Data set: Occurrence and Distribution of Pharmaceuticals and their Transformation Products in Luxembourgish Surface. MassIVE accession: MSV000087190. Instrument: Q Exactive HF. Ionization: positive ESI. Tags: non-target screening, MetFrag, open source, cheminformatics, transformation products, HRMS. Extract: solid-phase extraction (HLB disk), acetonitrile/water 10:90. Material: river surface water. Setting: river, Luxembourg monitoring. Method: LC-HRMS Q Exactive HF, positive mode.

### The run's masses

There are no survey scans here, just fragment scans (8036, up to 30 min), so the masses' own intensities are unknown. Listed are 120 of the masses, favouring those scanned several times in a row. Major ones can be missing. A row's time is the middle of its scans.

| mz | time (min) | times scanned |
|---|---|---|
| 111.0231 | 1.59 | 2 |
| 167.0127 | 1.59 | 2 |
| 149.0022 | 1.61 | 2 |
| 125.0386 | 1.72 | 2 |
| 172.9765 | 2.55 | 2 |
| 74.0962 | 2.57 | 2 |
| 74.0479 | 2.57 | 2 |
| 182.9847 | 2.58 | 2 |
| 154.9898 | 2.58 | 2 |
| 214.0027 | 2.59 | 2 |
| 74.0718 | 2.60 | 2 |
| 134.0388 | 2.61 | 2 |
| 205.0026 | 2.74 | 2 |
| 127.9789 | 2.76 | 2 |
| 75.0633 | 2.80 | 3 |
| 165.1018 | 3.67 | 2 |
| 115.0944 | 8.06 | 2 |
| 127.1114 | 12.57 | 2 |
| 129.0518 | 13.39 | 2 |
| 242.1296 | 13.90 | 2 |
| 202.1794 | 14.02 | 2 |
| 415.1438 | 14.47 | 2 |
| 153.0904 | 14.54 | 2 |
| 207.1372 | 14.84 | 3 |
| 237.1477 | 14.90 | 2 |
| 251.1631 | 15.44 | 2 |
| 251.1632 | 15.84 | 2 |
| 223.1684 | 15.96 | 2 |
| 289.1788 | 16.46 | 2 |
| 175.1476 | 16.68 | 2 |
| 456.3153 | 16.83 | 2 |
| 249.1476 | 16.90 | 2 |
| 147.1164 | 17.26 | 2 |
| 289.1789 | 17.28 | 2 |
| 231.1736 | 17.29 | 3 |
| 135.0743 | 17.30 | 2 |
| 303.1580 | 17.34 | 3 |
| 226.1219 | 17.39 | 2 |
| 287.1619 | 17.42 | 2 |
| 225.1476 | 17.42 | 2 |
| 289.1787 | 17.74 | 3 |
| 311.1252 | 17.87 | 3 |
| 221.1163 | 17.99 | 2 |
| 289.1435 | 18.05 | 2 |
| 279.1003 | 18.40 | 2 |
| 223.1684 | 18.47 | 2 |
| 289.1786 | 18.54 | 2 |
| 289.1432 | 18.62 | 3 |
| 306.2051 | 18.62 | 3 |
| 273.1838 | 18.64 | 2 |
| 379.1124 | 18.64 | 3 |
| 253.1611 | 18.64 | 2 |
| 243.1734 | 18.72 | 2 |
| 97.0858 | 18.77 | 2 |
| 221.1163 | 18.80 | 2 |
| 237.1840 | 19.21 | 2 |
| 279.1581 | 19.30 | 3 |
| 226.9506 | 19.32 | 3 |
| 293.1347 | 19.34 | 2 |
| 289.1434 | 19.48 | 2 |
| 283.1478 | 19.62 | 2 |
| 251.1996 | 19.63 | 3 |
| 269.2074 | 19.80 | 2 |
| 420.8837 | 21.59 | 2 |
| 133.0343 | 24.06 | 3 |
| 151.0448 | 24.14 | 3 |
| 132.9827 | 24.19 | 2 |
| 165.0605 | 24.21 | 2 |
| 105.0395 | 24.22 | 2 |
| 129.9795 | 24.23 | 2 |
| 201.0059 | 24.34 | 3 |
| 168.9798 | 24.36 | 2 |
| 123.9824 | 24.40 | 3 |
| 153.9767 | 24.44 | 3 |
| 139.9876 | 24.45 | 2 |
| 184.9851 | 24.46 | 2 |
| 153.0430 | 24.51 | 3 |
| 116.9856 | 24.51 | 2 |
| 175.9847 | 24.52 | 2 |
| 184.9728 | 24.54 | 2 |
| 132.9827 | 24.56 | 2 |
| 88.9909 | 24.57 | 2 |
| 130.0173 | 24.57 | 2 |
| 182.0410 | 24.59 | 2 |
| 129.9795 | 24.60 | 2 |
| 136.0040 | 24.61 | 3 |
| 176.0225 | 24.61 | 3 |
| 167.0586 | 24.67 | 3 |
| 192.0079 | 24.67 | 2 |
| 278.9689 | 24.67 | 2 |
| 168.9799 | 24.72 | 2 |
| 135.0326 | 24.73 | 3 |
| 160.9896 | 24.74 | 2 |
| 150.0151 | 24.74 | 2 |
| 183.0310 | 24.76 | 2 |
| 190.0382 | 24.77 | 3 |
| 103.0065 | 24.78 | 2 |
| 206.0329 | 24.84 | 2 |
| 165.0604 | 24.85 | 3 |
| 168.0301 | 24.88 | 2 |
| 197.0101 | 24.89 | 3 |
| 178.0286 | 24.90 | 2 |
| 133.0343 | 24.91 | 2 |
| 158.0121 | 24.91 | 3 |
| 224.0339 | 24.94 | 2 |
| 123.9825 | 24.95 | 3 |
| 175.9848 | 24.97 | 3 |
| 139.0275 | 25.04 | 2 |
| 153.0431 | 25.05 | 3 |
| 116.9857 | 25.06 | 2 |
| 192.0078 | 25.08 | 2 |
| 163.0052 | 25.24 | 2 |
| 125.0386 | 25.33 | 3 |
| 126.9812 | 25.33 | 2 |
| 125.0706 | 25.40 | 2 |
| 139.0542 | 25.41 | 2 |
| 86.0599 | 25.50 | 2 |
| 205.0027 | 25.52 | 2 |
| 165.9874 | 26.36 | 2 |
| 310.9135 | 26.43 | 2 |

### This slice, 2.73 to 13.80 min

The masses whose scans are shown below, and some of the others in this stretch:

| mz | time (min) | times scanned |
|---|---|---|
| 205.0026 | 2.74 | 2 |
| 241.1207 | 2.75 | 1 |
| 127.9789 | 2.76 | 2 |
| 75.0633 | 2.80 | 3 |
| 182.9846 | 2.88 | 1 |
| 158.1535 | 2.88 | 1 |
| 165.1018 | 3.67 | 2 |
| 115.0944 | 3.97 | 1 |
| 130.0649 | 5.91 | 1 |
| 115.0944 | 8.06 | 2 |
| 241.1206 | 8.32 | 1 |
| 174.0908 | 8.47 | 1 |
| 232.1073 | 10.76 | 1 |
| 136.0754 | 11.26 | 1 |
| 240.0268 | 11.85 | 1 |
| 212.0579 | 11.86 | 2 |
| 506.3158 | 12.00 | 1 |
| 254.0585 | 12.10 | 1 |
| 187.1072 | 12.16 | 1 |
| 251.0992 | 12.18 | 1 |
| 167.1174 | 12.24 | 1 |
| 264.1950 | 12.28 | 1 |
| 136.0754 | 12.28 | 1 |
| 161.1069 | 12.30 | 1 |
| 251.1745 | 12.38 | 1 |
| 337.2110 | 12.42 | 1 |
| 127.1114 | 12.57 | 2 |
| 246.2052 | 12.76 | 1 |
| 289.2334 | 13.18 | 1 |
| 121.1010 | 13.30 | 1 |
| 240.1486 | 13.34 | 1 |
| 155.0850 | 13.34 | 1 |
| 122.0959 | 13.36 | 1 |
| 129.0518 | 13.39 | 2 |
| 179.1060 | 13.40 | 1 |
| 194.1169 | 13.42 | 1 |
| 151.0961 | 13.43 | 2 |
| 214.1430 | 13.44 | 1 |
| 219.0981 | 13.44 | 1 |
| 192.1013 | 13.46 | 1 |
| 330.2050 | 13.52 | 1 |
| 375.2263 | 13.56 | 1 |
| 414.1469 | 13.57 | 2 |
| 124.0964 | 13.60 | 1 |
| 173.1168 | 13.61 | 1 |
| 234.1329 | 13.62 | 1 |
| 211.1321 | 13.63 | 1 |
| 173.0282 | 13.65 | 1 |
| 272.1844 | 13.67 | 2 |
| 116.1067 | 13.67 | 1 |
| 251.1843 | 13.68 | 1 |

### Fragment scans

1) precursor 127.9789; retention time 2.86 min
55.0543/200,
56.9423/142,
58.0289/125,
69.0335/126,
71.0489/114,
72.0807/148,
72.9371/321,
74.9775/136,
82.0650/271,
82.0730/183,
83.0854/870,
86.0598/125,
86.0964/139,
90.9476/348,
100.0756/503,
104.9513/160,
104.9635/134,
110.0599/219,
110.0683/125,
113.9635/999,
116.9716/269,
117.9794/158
Probably not a sample metabolite as such: iron adduct ion, FeC3H6NO+. A better scan would help confirm this.

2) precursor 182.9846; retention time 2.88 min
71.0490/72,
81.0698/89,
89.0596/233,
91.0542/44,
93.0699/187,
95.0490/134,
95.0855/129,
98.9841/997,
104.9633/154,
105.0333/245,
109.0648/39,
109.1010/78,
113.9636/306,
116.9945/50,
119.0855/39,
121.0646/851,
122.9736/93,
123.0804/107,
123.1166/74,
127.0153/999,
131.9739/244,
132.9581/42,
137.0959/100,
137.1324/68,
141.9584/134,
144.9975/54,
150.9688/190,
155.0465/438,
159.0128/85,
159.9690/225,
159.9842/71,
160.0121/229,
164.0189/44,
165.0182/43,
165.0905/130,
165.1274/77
Probably not a sample metabolite as such: iron adduct ion, FeC5H7N2O2+. A better scan would help confirm this.

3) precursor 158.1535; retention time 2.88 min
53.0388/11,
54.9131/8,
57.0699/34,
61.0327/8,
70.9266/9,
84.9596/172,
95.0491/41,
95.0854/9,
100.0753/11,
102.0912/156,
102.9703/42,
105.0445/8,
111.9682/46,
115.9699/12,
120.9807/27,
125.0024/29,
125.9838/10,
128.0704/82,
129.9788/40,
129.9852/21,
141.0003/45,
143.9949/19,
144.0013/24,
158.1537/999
Tentative composition C9H20NO+. This spectrum alone may not be enough to confirm it.

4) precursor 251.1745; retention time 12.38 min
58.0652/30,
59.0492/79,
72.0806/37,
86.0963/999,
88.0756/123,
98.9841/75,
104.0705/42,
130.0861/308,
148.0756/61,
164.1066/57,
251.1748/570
Neutral formula C14H22N2O2 ([M+H]+); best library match Lidocaine-N-Oxide, SMILES CC[N+]([O-])(CC)CC(=O)Nc1c(C)cccc1C. No standard was run, so an isomer is possible.
Annotated peaks:
58.0652 = C3H8N+
72.0806 = C4H10N+
86.0963 = C5H12N+
88.0756 = C4H10NO+ (*[N+]([O-])(CC)CC)
130.0861 = C6H12NO2+ (*C(=O)C[N+]([O-])(CC)CC)
148.0756 = C9H10NO+ (*C(=O)Nc1c(C)cccc1C)
164.1066 = C10H14NO+ (*CC(=O)Nc1c(C)cccc1C)
251.1748 = precursor

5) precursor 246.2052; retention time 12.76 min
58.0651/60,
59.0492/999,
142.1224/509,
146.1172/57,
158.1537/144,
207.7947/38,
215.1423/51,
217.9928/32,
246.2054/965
C13H28NO3+; most likely C13H27NO3 as [M+H]+. No structure assigned.
Annotated peaks:
58.0651 = C3H8N+
59.0492 = C3H7O+
142.1224 = C8H16NO+
146.1172 = C7H16NO2+
158.1537 = C9H20NO+ (loss of C4H8O2)
246.2054 = precursor
Chance of each structure for C13H27NO3 [M+H]+:
CC(C)(O)CON1C(C)(C)CC(O)CC1(C)C, p=0.50
not listed, p=0.50

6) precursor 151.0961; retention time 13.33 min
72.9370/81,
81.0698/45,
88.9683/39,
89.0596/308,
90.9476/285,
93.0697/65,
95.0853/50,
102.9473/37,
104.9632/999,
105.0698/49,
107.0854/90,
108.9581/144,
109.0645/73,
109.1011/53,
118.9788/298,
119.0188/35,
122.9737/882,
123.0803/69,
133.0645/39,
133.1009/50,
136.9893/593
C6H15O4+; most likely C6H14O4 as [M+H]+. No structure assigned. Much of the strong signal is not assigned to this ion.

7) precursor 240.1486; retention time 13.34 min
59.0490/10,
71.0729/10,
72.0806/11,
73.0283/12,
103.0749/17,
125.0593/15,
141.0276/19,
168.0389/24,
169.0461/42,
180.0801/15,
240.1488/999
Fragments with one fitting formula: 72.0806 C4H10N+, 59.0490 C3H7O+. Formula: undetermined. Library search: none.

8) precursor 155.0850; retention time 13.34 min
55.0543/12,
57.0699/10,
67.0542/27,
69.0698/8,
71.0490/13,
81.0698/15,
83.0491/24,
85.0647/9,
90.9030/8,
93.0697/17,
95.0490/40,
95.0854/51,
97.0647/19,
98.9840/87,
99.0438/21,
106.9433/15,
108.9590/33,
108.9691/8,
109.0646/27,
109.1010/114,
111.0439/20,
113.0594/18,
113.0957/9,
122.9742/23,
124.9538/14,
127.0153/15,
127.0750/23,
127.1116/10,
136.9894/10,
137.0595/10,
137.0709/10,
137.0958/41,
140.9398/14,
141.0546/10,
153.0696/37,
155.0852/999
Fragments with one fitting formula: 81.0698 C6H9+, 67.0542 C5H7+, 55.0543 C4H7+. Formula: undetermined. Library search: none.

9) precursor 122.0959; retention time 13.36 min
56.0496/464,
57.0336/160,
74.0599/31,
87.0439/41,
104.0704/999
The ion is C8H12N+.

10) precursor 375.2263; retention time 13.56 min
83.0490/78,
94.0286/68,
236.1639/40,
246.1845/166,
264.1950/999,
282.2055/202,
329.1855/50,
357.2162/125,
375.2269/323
Formula only (level 4): C21H30N2O4, [M+H]+.
Annotated peaks:
83.0490 = C5H7O+
94.0286 = C5H4NO+
236.1639 = C14H22NO2+
246.1845 = C16H24NO+
264.1950 = C16H26NO2+
282.2055 = C16H28NO3+ (loss of C5H3NO)
329.1855 = C19H25N2O3+ (loss of C2H6O)
357.2162 = C21H29N2O3+ (loss of H2O)
375.2269 = precursor

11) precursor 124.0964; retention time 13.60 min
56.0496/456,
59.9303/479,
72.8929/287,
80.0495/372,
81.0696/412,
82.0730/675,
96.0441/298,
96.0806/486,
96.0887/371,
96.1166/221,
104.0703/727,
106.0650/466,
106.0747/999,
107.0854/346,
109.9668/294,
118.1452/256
Formula: undetermined. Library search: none.

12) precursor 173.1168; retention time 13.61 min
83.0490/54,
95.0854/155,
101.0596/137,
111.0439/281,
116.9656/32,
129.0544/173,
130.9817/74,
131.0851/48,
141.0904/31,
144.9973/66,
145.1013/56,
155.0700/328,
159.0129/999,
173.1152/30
The ion is C9H17O3+. Another ion of the same compound would help confirm this.

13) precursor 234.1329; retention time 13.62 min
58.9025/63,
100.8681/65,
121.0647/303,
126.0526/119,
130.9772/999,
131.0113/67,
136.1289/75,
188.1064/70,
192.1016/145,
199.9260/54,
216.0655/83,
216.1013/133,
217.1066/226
Tentative composition C10H20NO5+. Another ion of the same compound would help confirm this.

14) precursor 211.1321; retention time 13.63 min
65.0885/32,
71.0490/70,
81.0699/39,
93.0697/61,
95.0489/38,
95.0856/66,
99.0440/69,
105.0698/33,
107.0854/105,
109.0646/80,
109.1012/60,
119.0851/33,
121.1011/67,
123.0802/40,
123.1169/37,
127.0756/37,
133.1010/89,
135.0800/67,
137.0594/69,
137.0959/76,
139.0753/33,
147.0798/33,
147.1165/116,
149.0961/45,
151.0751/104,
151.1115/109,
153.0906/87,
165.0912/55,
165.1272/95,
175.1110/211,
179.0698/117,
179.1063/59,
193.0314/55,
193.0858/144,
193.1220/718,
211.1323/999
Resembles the [M+H-H2O]+ spectrum of 2-(6-hydroxy-6-methyloctyl)-2H-furan-5-one (CCC(C)(O)CCCCCC1C=CC(=O)O1, m/z 209.1536); the precursor differs by +O -CH2. Ion formula C12H19O3+. The scaffold is a hypothesis.
Annotated peaks:
71.0490 = C4H7O+
81.0699 = C6H9+
93.0697 = C7H9+
95.0489 = C6H7O+
95.0856 = C7H11+
99.0440 = C5H7O2+
105.0698 = C8H9+
107.0854 = C8H11+
109.0646 = C7H9O+
109.1012 = C8H13+
119.0851 = C9H11+ (loss of C3H8O3)
121.1011 = C9H13+ (loss of C3H6O3)
123.0802 = C8H11O+ (loss of C4H8O2)
123.1169 = C9H15+ (loss of C3H4O3)
127.0756 = C7H11O2+ (loss of C5H8O)
133.1010 = C10H13+ (loss of C2H6O3)
135.0800 = C9H11O+ (loss of C3H8O2)
137.0594 = C8H9O2+ (loss of C4H10O)
137.0959 = C9H13O+ (loss of C3H6O2)
139.0753 = C8H11O2+ (loss of C4H8O)
147.0798 = C10H11O+
147.1165 = C11H15+ (loss of CH2O2 + H2O)
149.0961 = C10H13O+ (loss of C2H6O2)
151.0751 = C9H11O2+ (loss of C3H8O)
151.1115 = C10H15O+ (loss of C2H4O2)
153.0906 = C9H13O2+ (loss of C3H6O)
165.1272 = C11H17O+ (loss of CH2O2)
175.1110 = C12H15O+ (loss of 2 H2O)
193.1220 = C12H17O2+ (loss of H2O)
211.1323 = precursor

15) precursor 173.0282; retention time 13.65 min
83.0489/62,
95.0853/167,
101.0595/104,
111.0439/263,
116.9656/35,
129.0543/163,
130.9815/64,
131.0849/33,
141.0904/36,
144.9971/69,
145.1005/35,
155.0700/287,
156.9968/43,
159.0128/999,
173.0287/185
Fragments with one fitting formula: 111.0439 C6H7O2+, 101.0595 C5H9O2+, 83.0489 C5H7O+. Formula: undetermined. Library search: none.

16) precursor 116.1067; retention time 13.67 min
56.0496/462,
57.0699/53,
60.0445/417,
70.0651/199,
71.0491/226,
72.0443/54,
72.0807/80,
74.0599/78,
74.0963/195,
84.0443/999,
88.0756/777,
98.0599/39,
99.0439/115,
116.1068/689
The ion is C6H14NO+.
Annotated peaks:
56.0496 = C3H6N+ (loss of C3H8O)
57.0699 = C4H9+ (loss of C2H5NO)
60.0445 = C2H6NO+ (loss of C4H8)
70.0651 = C4H8N+ (loss of C2H6O)
71.0491 = C4H7O+ (loss of C2H7N)
72.0443 = C3H6NO+ (loss of C3H8)
72.0807 = C4H10N+ (loss of C2H4O)
74.0599 = C3H8NO+ (loss of C3H6)
74.0963 = C4H12N+ (loss of C2H2O)
88.0756 = C4H10NO+ (loss of C2H4)
116.1068 = precursor

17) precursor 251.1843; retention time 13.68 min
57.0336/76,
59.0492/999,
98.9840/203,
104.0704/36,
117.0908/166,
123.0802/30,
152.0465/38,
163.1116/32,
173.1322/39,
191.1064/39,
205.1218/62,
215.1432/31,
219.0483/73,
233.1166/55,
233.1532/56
C12H27O5+; most likely C12H26O5 as [M+H]+. No structure assigned. Likely class: Organooxygen compounds.
Annotated peaks:
57.0336 = C3H5O+
59.0492 = C3H7O+
117.0908 = C6H13O2+
Chance of each structure for C12H26O5 [M+H]+:
Tetrapropylene glycol, CC(O)COC(C)COC(C)COC(C)CO, p=0.49
not listed, p=0.51

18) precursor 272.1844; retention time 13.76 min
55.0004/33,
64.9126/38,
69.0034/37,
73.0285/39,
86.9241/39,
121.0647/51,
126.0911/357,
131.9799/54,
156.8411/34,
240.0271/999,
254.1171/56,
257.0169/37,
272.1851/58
Fragments with one fitting formula: 126.0911 C7H12NO+. Formula: undetermined. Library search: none.

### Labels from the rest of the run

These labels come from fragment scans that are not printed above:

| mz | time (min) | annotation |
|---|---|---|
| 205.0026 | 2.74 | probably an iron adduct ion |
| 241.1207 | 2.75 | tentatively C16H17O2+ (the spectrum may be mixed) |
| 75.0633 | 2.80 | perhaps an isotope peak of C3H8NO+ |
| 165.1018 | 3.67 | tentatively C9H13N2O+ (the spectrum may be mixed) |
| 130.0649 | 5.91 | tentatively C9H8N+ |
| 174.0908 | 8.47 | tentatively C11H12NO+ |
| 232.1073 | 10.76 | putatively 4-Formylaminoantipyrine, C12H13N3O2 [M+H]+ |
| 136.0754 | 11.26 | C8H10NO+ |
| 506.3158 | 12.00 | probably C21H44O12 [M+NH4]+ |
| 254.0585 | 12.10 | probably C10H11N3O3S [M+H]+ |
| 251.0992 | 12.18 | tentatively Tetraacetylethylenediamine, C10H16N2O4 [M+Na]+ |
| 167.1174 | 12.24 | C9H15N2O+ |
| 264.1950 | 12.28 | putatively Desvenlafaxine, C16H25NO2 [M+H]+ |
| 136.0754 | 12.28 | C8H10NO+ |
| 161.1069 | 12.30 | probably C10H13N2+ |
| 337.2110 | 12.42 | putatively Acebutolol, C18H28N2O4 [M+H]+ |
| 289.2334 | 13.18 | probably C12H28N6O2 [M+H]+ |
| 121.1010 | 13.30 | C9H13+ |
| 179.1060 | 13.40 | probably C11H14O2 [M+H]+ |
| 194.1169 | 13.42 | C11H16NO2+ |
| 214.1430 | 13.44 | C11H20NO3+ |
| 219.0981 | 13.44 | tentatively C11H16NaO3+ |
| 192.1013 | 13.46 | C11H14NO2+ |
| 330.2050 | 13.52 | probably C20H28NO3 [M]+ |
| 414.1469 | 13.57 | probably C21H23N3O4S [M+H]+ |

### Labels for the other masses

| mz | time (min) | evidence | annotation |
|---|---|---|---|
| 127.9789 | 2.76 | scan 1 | probably an iron adduct ion |
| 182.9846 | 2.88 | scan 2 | probably an iron adduct ion |
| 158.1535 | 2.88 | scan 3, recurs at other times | tentatively C9H20NO+ (perhaps background, or a peak's tail) |
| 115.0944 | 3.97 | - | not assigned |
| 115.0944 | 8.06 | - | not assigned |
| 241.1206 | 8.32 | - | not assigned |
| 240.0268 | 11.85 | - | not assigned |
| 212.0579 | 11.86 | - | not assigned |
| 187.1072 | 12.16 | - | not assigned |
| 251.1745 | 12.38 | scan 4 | putatively Lidocaine-N-Oxide, C14H22N2O2 [M+H]+ |
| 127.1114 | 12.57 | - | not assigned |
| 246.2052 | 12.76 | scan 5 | probably C13H27NO3 [M+H]+ |
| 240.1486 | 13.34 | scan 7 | not assigned |
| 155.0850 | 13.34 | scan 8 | not assigned |
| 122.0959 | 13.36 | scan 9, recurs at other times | probably C8H12N+ (perhaps background, or a peak's tail) |
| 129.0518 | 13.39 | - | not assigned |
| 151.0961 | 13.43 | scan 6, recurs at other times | probably C6H14O4 [M+H]+ (the spectrum may be mixed) (perhaps background, or a peak's tail) |
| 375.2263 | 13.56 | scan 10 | probably C21H30N2O4 [M+H]+ |
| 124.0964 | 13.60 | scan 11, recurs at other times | not assigned (perhaps background, or a peak's tail) |
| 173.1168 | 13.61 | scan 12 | probably C9H17O3+ |
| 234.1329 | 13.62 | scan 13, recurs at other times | tentatively C10H20NO5+ (perhaps background, or a peak's tail) |
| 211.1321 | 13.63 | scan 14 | C12H19O3+ |
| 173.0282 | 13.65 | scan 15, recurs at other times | not assigned (perhaps background, or a peak's tail) |
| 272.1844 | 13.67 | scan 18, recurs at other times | not assigned (perhaps background, or a peak's tail) |
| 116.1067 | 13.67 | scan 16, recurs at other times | C6H14NO+ (perhaps background, or a peak's tail) |
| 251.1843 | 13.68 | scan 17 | probably C12H26O5 [M+H]+ |